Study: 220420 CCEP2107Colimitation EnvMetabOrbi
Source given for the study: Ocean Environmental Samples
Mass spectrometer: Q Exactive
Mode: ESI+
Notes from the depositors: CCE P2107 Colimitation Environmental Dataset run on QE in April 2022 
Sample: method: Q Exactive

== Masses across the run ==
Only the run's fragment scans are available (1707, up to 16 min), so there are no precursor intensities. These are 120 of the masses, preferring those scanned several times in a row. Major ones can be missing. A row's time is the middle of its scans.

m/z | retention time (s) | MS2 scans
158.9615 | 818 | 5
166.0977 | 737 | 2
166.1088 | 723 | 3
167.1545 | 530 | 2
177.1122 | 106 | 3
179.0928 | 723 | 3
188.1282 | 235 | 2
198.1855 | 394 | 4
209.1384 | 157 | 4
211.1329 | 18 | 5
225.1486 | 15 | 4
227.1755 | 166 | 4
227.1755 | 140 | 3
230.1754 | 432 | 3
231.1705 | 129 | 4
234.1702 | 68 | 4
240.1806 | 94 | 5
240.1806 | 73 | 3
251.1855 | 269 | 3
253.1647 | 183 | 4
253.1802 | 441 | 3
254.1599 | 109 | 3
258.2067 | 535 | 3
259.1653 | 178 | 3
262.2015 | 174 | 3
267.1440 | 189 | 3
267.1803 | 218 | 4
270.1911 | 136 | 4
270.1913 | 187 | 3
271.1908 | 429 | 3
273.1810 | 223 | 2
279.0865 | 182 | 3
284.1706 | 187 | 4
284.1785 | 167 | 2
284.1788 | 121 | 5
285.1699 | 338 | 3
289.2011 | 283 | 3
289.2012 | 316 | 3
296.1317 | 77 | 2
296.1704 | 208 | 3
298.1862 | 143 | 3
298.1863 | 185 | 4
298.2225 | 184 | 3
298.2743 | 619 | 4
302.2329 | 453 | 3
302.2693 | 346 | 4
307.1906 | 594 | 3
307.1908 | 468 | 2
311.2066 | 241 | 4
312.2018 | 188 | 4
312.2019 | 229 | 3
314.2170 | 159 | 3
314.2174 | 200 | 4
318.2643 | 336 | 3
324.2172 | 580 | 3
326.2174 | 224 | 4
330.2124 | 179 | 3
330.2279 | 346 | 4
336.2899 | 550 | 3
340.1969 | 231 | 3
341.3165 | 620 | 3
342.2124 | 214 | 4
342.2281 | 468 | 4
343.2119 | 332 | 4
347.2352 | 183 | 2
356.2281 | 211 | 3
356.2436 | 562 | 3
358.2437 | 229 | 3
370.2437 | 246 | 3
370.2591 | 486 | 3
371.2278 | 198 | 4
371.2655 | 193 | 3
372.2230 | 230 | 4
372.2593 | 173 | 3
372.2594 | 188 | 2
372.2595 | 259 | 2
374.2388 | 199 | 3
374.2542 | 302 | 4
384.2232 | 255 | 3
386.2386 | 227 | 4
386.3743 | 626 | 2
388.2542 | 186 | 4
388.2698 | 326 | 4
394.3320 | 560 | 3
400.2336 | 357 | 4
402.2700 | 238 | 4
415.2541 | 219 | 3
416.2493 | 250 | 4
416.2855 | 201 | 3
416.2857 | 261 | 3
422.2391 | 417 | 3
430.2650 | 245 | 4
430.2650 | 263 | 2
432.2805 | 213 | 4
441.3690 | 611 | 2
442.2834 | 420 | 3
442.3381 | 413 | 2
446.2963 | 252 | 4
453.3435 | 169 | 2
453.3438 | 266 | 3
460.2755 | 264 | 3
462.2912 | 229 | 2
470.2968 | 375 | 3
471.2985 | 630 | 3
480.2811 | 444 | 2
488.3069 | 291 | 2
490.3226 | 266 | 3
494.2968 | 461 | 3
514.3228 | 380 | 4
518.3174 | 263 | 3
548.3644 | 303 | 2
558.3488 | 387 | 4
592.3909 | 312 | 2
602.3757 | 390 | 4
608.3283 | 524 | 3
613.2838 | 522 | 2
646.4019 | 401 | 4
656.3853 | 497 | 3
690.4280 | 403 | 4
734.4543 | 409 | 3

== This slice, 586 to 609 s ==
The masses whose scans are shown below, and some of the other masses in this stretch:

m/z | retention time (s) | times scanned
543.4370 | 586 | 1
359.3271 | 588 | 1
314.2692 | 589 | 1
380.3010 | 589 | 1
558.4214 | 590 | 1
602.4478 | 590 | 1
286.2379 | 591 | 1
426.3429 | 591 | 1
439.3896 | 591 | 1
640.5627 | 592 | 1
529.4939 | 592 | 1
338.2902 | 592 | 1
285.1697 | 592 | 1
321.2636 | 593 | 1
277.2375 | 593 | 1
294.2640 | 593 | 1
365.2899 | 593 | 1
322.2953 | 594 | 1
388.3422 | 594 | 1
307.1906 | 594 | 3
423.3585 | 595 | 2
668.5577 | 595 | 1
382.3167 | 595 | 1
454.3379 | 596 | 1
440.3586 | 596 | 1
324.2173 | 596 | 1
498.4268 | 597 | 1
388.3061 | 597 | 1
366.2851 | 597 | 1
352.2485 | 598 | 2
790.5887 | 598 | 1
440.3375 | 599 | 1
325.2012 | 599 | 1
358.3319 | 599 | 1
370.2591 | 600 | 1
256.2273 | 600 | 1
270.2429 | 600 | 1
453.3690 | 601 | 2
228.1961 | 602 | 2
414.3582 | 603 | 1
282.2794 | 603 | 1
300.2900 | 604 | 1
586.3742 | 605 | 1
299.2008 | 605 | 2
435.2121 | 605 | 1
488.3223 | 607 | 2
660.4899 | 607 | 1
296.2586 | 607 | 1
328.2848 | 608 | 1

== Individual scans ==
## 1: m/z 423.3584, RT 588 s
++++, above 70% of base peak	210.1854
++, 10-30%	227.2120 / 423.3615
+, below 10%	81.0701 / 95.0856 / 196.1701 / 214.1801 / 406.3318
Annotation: Composition C25H47N2O3+; not identified further.
Peak formulas, by exact mass: 95.0856 C7H11+; 210.1854 C13H24NO+; 227.2120 C13H27N2O+; 406.3318 C25H44NO3+; 423.3615 C25H47N2O3+ (precursor)

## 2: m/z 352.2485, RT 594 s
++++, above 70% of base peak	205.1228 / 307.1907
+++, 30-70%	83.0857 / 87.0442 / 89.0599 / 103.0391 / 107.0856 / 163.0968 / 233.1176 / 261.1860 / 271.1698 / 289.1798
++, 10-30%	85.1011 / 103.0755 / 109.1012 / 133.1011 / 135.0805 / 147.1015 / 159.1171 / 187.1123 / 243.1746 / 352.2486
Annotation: Tentative composition C20H34NO4+.
Peak formulas, by exact mass: 83.0857 C6H11+; 85.1011 C6H13+; 87.0442 C4H7O2+; 103.0391 C4H7O3+; 103.0755 C5H11O2+; 107.0856 C8H11+; 109.1012 C8H13+; 135.0805 C9H11O+; 147.1015 C7H15O3+; 159.1171 C12H15+; 163.0968 C7H15O4+; 187.1123 C13H15O+; 205.1228 C13H17O2+; 243.1746 C17H23O+; 261.1860 C17H25O2+; 271.1698 C18H23O2+; 289.1798 C18H25O3+; 307.1907 C18H27O4+; 352.2486 C20H34NO4+ (precursor)

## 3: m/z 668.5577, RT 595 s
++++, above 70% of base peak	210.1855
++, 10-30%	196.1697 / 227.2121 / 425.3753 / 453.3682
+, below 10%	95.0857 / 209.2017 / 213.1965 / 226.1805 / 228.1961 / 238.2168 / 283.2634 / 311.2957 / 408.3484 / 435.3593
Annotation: Tentative composition C38H74N3O6+.
Peak formulas, by exact mass: 196.1697 C12H22NO+; 210.1855 C13H24NO+; 213.1965 C12H25N2O+; 226.1805 C13H24NO2+; 227.2121 C13H27N2O+; 228.1961 C13H26NO2+; 408.3484 C25H46NO3+; 425.3753 C25H49N2O3+; 435.3593 C26H47N2O3+; 453.3682 C26H49N2O4+

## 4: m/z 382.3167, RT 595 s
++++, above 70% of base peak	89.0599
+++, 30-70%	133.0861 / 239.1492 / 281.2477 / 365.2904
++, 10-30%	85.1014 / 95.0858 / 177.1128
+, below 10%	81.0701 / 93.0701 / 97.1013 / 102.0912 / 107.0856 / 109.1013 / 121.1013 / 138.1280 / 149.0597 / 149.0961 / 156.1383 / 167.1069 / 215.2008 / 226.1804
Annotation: C19H44NO6+; most likely C19H40O6 as [M+NH4]+. No structure assigned.
Structure candidates for C19H40O6 [M+NH4]+, most likely first: 0.17 3,6,9,12,15-Pentaoxatetracosan-1-ol, CCCCCCCCCOCCOCCOCCOCCOCCO; 0.83 something else
Peak formulas, by exact mass: 81.0701 C6H9+; 85.1014 C6H13+; 89.0599 C4H9O2+; 93.0701 C7H9+; 95.0858 C7H11+; 97.1013 C7H13+; 107.0856 C8H11+; 109.1013 C8H13+; 121.1013 C9H13+; 149.0961 C10H13O+; 156.1383 C9H18NO+; 167.1069 C10H15O2+; 177.1128 C8H17O4+; 239.1492 C10H23O6+; 281.2477 C18H33O2+; 365.2904 C19H41O6+

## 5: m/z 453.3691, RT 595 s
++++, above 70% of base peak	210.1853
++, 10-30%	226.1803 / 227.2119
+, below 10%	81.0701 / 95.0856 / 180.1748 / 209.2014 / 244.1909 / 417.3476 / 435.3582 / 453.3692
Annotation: Tentative composition C26H49N2O4+.
Peak formulas, by exact mass: 210.1853 C13H24NO+; 226.1803 C13H24NO2+; 227.2119 C13H27N2O+; 453.3692 C26H49N2O4+ (precursor)

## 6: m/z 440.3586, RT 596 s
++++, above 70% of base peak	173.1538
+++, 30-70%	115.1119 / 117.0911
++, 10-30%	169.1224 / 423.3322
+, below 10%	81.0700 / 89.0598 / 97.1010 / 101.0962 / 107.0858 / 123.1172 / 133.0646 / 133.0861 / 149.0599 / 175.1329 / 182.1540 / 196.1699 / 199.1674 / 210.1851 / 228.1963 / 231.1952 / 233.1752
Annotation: C22H50NO7+; most likely C22H46O7 as [M+NH4]+. No structure assigned.
Structure candidates for C22H46O7 [M+NH4]+, most likely first: 0.24 CCCCOCC(C)OCC(C)OCC(C)OCC(C)OCC(C)OCC(C)O; 0.07 CCCCOC(C)COC(C)COC(C)COC(C)COC(C)COC(C)CO; 0.69 something else
Peak formulas, by exact mass: 81.0700 C6H9+; 89.0598 C4H9O2+; 101.0962 C6H13O+; 107.0858 C8H11+; 115.1119 C7H15O+; 117.0911 C6H13O2+; 123.1172 C9H15+; 133.0646 C9H9O+; 169.1224 C10H17O2+; 173.1538 C10H21O2+; 175.1329 C9H19O3+; 182.1540 C11H20NO+; 231.1952 C13H27O3+; 423.3322 C22H47O7+

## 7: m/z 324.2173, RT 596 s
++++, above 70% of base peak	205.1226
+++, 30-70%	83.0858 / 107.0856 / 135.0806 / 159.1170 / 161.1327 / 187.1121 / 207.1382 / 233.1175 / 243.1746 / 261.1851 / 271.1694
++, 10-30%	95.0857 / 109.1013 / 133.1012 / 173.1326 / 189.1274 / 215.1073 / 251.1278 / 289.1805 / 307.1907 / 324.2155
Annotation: C18H30NO4+; most likely C18H26O4 as [M+NH4]+. No structure assigned.
Peak formulas, by exact mass: 83.0858 C6H11+; 95.0857 C7H11+; 107.0856 C8H11+; 109.1013 C8H13+; 135.0806 C9H11O+; 159.1170 C12H15+; 161.1327 C12H17+; 173.1326 C13H17+; 189.1274 C13H17O+; 205.1226 C13H17O2+; 207.1382 C13H19O2+; 243.1746 C17H23O+; 251.1278 C14H19O4+; 261.1851 C17H25O2+; 271.1694 C18H23O2+; 289.1805 C18H25O3+; 307.1907 C18H27O4+; 324.2155 C18H30NO4+ (precursor)

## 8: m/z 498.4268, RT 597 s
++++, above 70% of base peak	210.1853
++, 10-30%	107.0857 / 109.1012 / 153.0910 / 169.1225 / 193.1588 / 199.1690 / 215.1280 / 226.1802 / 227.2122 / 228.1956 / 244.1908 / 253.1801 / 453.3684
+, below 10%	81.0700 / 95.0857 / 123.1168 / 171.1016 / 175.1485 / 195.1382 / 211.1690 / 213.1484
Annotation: Tentative composition C28H56N3O4+.
Peak formulas, by exact mass: 81.0700 C6H9+; 95.0857 C7H11+; 107.0857 C8H11+; 109.1012 C8H13+; 123.1168 C9H15+; 153.0910 C9H13O2+; 169.1225 C10H17O2+; 171.1016 C9H15O3+; 175.1485 C13H19+; 193.1588 C13H21O+; 195.1382 C12H19O2+; 199.1690 C12H23O2+; 210.1853 C13H24NO+; 211.1690 C13H23O2+; 213.1484 C12H21O3+; 215.1280 C11H19O4+; 226.1802 C13H24NO2+; 227.2122 C13H27N2O+; 228.1956 C13H26NO2+; 244.1908 C13H26NO3+; 253.1801 C15H25O3+; 453.3684 C26H49N2O4+

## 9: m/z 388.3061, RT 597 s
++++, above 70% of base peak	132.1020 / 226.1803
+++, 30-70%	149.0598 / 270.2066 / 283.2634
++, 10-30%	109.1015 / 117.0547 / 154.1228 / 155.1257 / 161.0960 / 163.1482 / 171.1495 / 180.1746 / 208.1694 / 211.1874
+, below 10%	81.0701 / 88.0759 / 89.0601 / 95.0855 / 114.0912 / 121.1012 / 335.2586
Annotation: Tentative composition C21H42NO5+.
Peak formulas, by exact mass: 81.0701 C6H9+; 88.0759 C4H10NO+; 95.0855 C7H11+; 109.1015 C8H13+; 114.0912 C6H12NO+; 117.0547 C5H9O3+; 121.1012 C9H13+; 132.1020 C6H14NO2+; 149.0598 C9H9O2+; 154.1228 C9H16NO+; 161.0960 C11H13O+; 163.1482 C12H19+; 180.1746 C12H22N+; 208.1694 C13H22NO+; 226.1803 C13H24NO2+; 270.2066 C15H28NO3+; 283.2634 C18H35O2+; 335.2586 C21H35O3+

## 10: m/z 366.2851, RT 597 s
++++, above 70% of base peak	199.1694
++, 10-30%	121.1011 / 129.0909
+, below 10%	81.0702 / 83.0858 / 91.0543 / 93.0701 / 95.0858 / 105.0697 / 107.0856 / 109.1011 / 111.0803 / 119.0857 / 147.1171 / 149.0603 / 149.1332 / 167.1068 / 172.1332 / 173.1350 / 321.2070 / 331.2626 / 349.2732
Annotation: Tentative composition C18H40NO6+.
Structure candidates for C18H36O6 [M+NH4]+, most likely first: 0.18 2-[2-[2-(2-hydroxyethoxy)ethoxy]ethoxy]ethyl decanoate, CCCCCCCCCC(=O)OCCOCCOCCOCCO; 0.08 9,10,12,13-Tetrahydroxyoctadecanoic acid, CCCCCC(O)C(O)CC(O)C(O)CCCCCCCC(=O)O; 0.74 something else
Peak formulas, by exact mass: 81.0702 C6H9+; 83.0858 C6H11+; 91.0543 C7H7+; 93.0701 C7H9+; 95.0858 C7H11+; 105.0697 C8H9+; 107.0856 C8H11+; 109.1011 C8H13+; 111.0803 C7H11O+; 119.0857 C9H11+; 121.1011 C9H13+; 129.0909 C7H13O2+; 147.1171 C11H15+; 149.0603 C9H9O2+; 149.1332 C11H17+; 167.1068 C10H15O2+; 172.1332 C9H18NO2+; 199.1694 C12H23O2+

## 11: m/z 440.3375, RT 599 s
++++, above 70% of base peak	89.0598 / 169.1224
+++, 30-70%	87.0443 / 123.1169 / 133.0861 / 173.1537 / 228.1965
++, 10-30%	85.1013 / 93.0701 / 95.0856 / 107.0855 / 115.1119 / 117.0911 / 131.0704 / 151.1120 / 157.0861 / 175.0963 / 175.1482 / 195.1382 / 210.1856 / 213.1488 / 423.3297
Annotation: Tentative composition C25H46NO5+.
Peak formulas, by exact mass: 85.1013 C6H13+; 87.0443 C4H7O2+; 93.0701 C7H9+; 95.0856 C7H11+; 107.0855 C8H11+; 115.1119 C7H15O+; 117.0911 C6H13O2+; 123.1169 C9H15+; 131.0704 C6H11O3+; 151.1120 C10H15O+; 157.0861 C8H13O3+; 169.1224 C10H17O2+; 173.1537 C10H21O2+; 175.0963 C8H15O4+; 175.1482 C13H19+; 195.1382 C12H19O2+; 210.1856 C13H24NO+; 213.1488 C12H21O3+; 228.1965 C13H26NO2+

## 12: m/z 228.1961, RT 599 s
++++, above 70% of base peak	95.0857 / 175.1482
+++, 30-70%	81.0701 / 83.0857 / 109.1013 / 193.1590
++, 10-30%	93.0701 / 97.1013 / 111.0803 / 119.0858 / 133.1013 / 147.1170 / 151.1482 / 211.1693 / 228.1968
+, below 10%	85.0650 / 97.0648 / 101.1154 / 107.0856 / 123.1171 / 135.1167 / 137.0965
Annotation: Composition C13H26NO2+; not identified further.
Peak formulas, by exact mass: 81.0701 C6H9+; 83.0857 C6H11+; 85.0650 C5H9O+; 93.0701 C7H9+; 95.0857 C7H11+; 97.0648 C6H9O+; 97.1013 C7H13+; 107.0856 C8H11+; 109.1013 C8H13+; 111.0803 C7H11O+; 119.0858 C9H11+; 123.1171 C9H15+; 135.1167 C10H15+; 147.1170 C11H15+; 151.1482 C11H19+; 175.1482 C13H19+; 193.1590 C13H21O+; 211.1693 C13H23O2+; 228.1968 C13H26NO2+ (precursor)

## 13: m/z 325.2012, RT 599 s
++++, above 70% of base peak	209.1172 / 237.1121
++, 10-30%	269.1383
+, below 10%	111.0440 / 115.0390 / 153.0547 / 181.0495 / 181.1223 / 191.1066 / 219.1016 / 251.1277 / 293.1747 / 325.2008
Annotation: Tentative composition C18H29O5+.
Peak formulas, by exact mass: 111.0440 C6H7O2+; 153.0547 C8H9O3+; 181.0495 C9H9O4+; 191.1066 C12H15O2+; 209.1172 C12H17O3+; 237.1121 C13H17O4+; 269.1383 C14H21O5+; 293.1747 C17H25O4+; 325.2008 C18H29O5+ (precursor)

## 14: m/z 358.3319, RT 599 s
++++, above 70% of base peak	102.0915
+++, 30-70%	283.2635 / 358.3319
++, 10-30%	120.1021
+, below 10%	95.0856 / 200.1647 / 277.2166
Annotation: C21H44NO3+; most likely C21H43NO3 as [M+H]+. No structure assigned.
Peak formulas, by exact mass: 102.0915 C5H12NO+; 120.1021 C5H14NO2+; 283.2635 C18H35O2+; 358.3319 C21H44NO3+ (precursor)

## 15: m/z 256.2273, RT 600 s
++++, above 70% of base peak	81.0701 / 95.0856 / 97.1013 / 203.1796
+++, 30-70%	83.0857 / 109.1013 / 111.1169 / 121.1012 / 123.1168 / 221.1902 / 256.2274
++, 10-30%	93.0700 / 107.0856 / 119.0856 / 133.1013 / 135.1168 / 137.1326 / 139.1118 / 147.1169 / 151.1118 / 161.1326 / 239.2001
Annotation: Composition C15H30NO2+; not identified further.
Peak formulas, by exact mass: 81.0701 C6H9+; 83.0857 C6H11+; 93.0700 C7H9+; 95.0856 C7H11+; 97.1013 C7H13+; 107.0856 C8H11+; 109.1013 C8H13+; 111.1169 C8H15+; 119.0856 C9H11+; 121.1012 C9H13+; 123.1168 C9H15+; 135.1168 C10H15+; 137.1326 C10H17+; 139.1118 C9H15O+; 161.1326 C12H17+; 203.1796 C15H23+; 221.1902 C15H25O+; 239.2001 C15H27O2+; 256.2274 C15H30NO2+ (precursor)

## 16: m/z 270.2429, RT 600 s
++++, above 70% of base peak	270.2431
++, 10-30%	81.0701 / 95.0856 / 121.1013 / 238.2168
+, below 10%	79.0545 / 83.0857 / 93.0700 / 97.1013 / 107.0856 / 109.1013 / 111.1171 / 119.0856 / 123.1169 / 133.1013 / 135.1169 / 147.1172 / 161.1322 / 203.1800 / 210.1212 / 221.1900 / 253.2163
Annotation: C16H32NO2+; most likely C16H31NO2 as [M+H]+. No structure assigned.
Structure candidates for C16H31NO2 [M+H]+, most likely first: 0.11 COC(=O)CCCCCCCC=CCCCCCN (in silico); 0.89 something else
Peak formulas, by exact mass: 79.0545 C6H7+; 81.0701 C6H9+; 83.0857 C6H11+; 93.0700 C7H9+; 95.0856 C7H11+; 97.1013 C7H13+; 107.0856 C8H11+; 109.1013 C8H13+; 111.1171 C8H15+; 119.0856 C9H11+; 121.1013 C9H13+; 123.1169 C9H15+; 135.1169 C10H15+; 147.1172 C11H15+; 203.1800 C15H23+; 221.1900 C15H25O+; 238.2168 C15H28NO+; 253.2163 C16H29O2+; 270.2431 C16H32NO2+ (precursor)

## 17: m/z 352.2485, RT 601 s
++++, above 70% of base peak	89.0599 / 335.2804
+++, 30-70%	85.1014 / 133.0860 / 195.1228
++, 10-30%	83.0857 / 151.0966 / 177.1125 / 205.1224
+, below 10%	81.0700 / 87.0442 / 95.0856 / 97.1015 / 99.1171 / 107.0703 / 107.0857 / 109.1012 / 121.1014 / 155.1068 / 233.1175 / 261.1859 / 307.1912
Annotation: C20H34NO4+; most likely C20H30O4 as [M+NH4]+. No structure assigned.
Peak formulas, by exact mass: 81.0700 C6H9+; 83.0857 C6H11+; 85.1014 C6H13+; 95.0856 C7H11+; 97.1015 C7H13+; 107.0703 C4H11O3+; 107.0857 C8H11+; 109.1012 C8H13+; 121.1014 C9H13+; 151.0966 C6H15O4+; 205.1224 C13H17O2+; 261.1859 C17H25O2+; 307.1912 C18H27O4+

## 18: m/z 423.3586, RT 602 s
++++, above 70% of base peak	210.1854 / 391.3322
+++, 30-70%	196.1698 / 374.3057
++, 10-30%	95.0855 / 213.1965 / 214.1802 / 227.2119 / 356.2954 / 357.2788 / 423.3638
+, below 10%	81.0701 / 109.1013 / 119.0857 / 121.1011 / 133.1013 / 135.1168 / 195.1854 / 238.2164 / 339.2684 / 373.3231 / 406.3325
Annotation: C25H47N2O3+; most likely C25H46N2O3 as [M+H]+. No structure assigned.
Peak formulas, by exact mass: 81.0701 C6H9+; 95.0855 C7H11+; 109.1013 C8H13+; 119.0857 C9H11+; 121.1011 C9H13+; 135.1168 C10H15+; 195.1854 C12H23N2+; 196.1698 C12H22NO+; 210.1854 C13H24NO+; 213.1965 C12H25N2O+; 214.1802 C12H24NO2+; 227.2119 C13H27N2O+; 238.2164 C15H28NO+; 356.2954 C24H38NO+; 374.3057 C24H40NO2+; 391.3322 C24H43N2O2+; 406.3325 C25H44NO3+

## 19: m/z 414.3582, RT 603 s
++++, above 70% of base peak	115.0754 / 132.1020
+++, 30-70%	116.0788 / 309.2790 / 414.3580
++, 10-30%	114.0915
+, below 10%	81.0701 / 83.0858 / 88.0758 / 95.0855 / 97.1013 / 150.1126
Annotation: Composition C24H48NO4+; not identified further. Class: Fatty Acyls.
Peak formulas, by exact mass: 88.0758 C4H10NO+; 114.0915 C6H12NO+; 115.0754 C6H11O2+; 132.1020 C6H14NO2+; 309.2790 C20H37O2+; 414.3580 C24H48NO4+ (precursor)

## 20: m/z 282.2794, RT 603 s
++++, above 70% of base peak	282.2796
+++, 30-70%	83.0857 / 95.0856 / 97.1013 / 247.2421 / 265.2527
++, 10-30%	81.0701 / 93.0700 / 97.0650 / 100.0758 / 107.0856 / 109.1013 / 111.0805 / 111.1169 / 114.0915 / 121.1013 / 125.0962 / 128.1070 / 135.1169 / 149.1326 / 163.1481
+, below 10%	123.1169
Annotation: Composition C18H36NO+; not identified further.
Peak formulas, by exact mass: 81.0701 C6H9+; 83.0857 C6H11+; 93.0700 C7H9+; 95.0856 C7H11+; 97.0650 C6H9O+; 97.1013 C7H13+; 100.0758 C5H10NO+; 107.0856 C8H11+; 109.1013 C8H13+; 111.0805 C7H11O+; 111.1169 C8H15+; 114.0915 C6H12NO+; 121.1013 C9H13+; 123.1169 C9H15+; 125.0962 C8H13O+; 128.1070 C7H14NO+; 135.1169 C10H15+; 149.1326 C11H17+; 247.2421 C18H31+; 265.2527 C18H33O+; 282.2796 C18H36NO+ (precursor)

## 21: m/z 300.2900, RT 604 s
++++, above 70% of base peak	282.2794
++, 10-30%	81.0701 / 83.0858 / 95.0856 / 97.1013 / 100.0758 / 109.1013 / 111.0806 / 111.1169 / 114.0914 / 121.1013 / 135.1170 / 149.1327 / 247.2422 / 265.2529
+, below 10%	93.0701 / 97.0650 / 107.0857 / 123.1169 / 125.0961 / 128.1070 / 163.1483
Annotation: Composition C18H38NO2+; not identified further.
Peak formulas, by exact mass: 81.0701 C6H9+; 83.0858 C6H11+; 93.0701 C7H9+; 95.0856 C7H11+; 97.0650 C6H9O+; 97.1013 C7H13+; 100.0758 C5H10NO+; 107.0857 C8H11+; 109.1013 C8H13+; 111.0806 C7H11O+; 111.1169 C8H15+; 114.0914 C6H12NO+; 121.1013 C9H13+; 123.1169 C9H15+; 125.0961 C8H13O+; 128.1070 C7H14NO+; 135.1170 C10H15+; 149.1327 C11H17+; 163.1483 C12H19+; 247.2422 C18H31+; 265.2529 C18H33O+; 282.2794 C18H36NO+

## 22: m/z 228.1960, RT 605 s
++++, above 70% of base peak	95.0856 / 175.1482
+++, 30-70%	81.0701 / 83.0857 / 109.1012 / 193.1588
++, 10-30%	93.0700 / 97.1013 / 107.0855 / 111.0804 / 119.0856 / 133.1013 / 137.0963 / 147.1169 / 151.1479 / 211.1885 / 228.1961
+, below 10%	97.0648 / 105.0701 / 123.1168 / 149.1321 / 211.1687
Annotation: Composition C13H26NO2+; not identified further.
Peak formulas, by exact mass: 81.0701 C6H9+; 83.0857 C6H11+; 93.0700 C7H9+; 95.0856 C7H11+; 97.0648 C6H9O+; 97.1013 C7H13+; 105.0701 C8H9+; 107.0855 C8H11+; 109.1012 C8H13+; 111.0804 C7H11O+; 119.0856 C9H11+; 123.1168 C9H15+; 147.1169 C11H15+; 149.1321 C11H17+; 151.1479 C11H19+; 175.1482 C13H19+; 193.1588 C13H21O+; 211.1687 C13H23O2+; 228.1961 C13H26NO2+ (precursor)

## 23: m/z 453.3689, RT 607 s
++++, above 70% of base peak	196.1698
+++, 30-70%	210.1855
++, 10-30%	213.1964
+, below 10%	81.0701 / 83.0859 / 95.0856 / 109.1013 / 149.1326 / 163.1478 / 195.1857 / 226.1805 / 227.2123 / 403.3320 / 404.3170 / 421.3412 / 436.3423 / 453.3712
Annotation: Composition C26H49N2O4+; not identified further.
Peak formulas, by exact mass: 95.0856 C7H11+; 195.1857 C12H23N2+; 196.1698 C12H22NO+; 210.1855 C13H24NO+; 213.1964 C12H25N2O+; 227.2123 C13H27N2O+; 436.3423 C26H46NO4+; 453.3712 C26H49N2O4+ (precursor)

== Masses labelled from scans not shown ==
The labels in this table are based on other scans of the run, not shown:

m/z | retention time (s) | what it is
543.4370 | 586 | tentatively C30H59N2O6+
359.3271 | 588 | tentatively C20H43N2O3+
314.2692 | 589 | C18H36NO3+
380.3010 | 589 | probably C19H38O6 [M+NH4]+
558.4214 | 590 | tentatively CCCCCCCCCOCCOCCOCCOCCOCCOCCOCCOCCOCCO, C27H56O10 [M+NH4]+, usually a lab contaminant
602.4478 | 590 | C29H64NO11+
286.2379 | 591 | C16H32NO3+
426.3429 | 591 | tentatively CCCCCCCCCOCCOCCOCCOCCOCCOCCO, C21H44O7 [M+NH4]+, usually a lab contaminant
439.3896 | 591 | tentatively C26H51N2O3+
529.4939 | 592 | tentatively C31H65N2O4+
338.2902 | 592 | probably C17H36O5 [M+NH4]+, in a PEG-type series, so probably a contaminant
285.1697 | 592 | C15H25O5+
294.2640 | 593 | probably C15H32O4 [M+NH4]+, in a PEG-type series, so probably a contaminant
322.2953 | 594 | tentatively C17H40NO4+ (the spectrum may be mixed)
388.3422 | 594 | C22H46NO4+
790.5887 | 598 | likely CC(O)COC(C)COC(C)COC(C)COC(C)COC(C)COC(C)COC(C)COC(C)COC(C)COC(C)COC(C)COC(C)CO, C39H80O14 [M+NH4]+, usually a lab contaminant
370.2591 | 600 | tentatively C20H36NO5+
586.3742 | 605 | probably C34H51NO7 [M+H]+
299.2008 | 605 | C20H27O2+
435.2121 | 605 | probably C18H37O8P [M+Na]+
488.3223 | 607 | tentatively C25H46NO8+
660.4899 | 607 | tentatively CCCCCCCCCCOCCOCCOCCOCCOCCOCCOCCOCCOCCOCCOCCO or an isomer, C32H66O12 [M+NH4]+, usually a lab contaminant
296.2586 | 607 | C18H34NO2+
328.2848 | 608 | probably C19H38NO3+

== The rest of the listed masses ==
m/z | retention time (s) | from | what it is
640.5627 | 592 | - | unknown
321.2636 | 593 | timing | probably [M+H]+ of the molecule that gives 338.2902 (C17H36O5), in a PEG-type series, so probably a contaminant
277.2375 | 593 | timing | probably [M+H]+ of the molecule that gives 294.2640 (C15H32O4), in a PEG-type series, so probably a contaminant
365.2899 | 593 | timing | probably [M+H]+ of the molecule that gives 382.3167 (C19H40O6), in a PEG-type series, so probably a contaminant
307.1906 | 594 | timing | probably [M+H]+ of the molecule that gives 324.2173 (C18H26O4)
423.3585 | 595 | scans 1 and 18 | probably C25H46N2O3 [M+H]+
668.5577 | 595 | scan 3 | tentatively C38H74N3O6+
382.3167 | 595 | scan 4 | probably C19H40O6 [M+NH4]+, in a PEG-type series, so probably a contaminant
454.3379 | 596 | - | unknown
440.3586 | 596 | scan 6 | probably C22H46O7 [M+NH4]+
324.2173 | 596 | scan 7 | probably C18H26O4 [M+NH4]+
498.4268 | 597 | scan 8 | tentatively C28H56N3O4+
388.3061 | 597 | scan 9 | tentatively C21H42NO5+
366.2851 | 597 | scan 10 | tentatively C18H40NO6+
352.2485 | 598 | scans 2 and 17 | probably C20H30O4 [M+NH4]+
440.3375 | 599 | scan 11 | tentatively C25H46NO5+
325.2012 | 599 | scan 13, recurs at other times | tentatively C18H29O5+ (perhaps background, or a peak's tail)
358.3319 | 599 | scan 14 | probably C21H43NO3 [M+H]+
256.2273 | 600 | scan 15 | C15H30NO2+
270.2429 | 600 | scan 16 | probably C16H31NO2 [M+H]+
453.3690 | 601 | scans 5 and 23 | tentatively C26H49N2O4+
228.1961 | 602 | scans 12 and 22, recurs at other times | C13H26NO2+ (perhaps background, or a peak's tail)
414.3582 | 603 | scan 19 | C24H48NO4+
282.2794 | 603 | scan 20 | C18H36NO+
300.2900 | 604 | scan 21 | C18H38NO2+

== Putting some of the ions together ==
- At 592 s, 2 masses probably come from one molecule, C17H36O5, in a PEG-type series, so probably a contaminant: 338.2902 [M+NH4]+ and 321.2636 [M+H]+.
- At 593 s, 2 masses probably come from one molecule, C15H32O4, in a PEG-type series, so probably a contaminant: 294.2640 [M+NH4]+ and 277.2375 [M+H]+.
- At 595 s, 2 masses probably come from one molecule, C19H40O6, in a PEG-type series, so probably a contaminant: 382.3167 [M+NH4]+ and 365.2899 [M+H]+.
- At 596 s, 2 masses probably come from one molecule, C18H26O4: 324.2173 [M+NH4]+ and 307.1906 [M+H]+.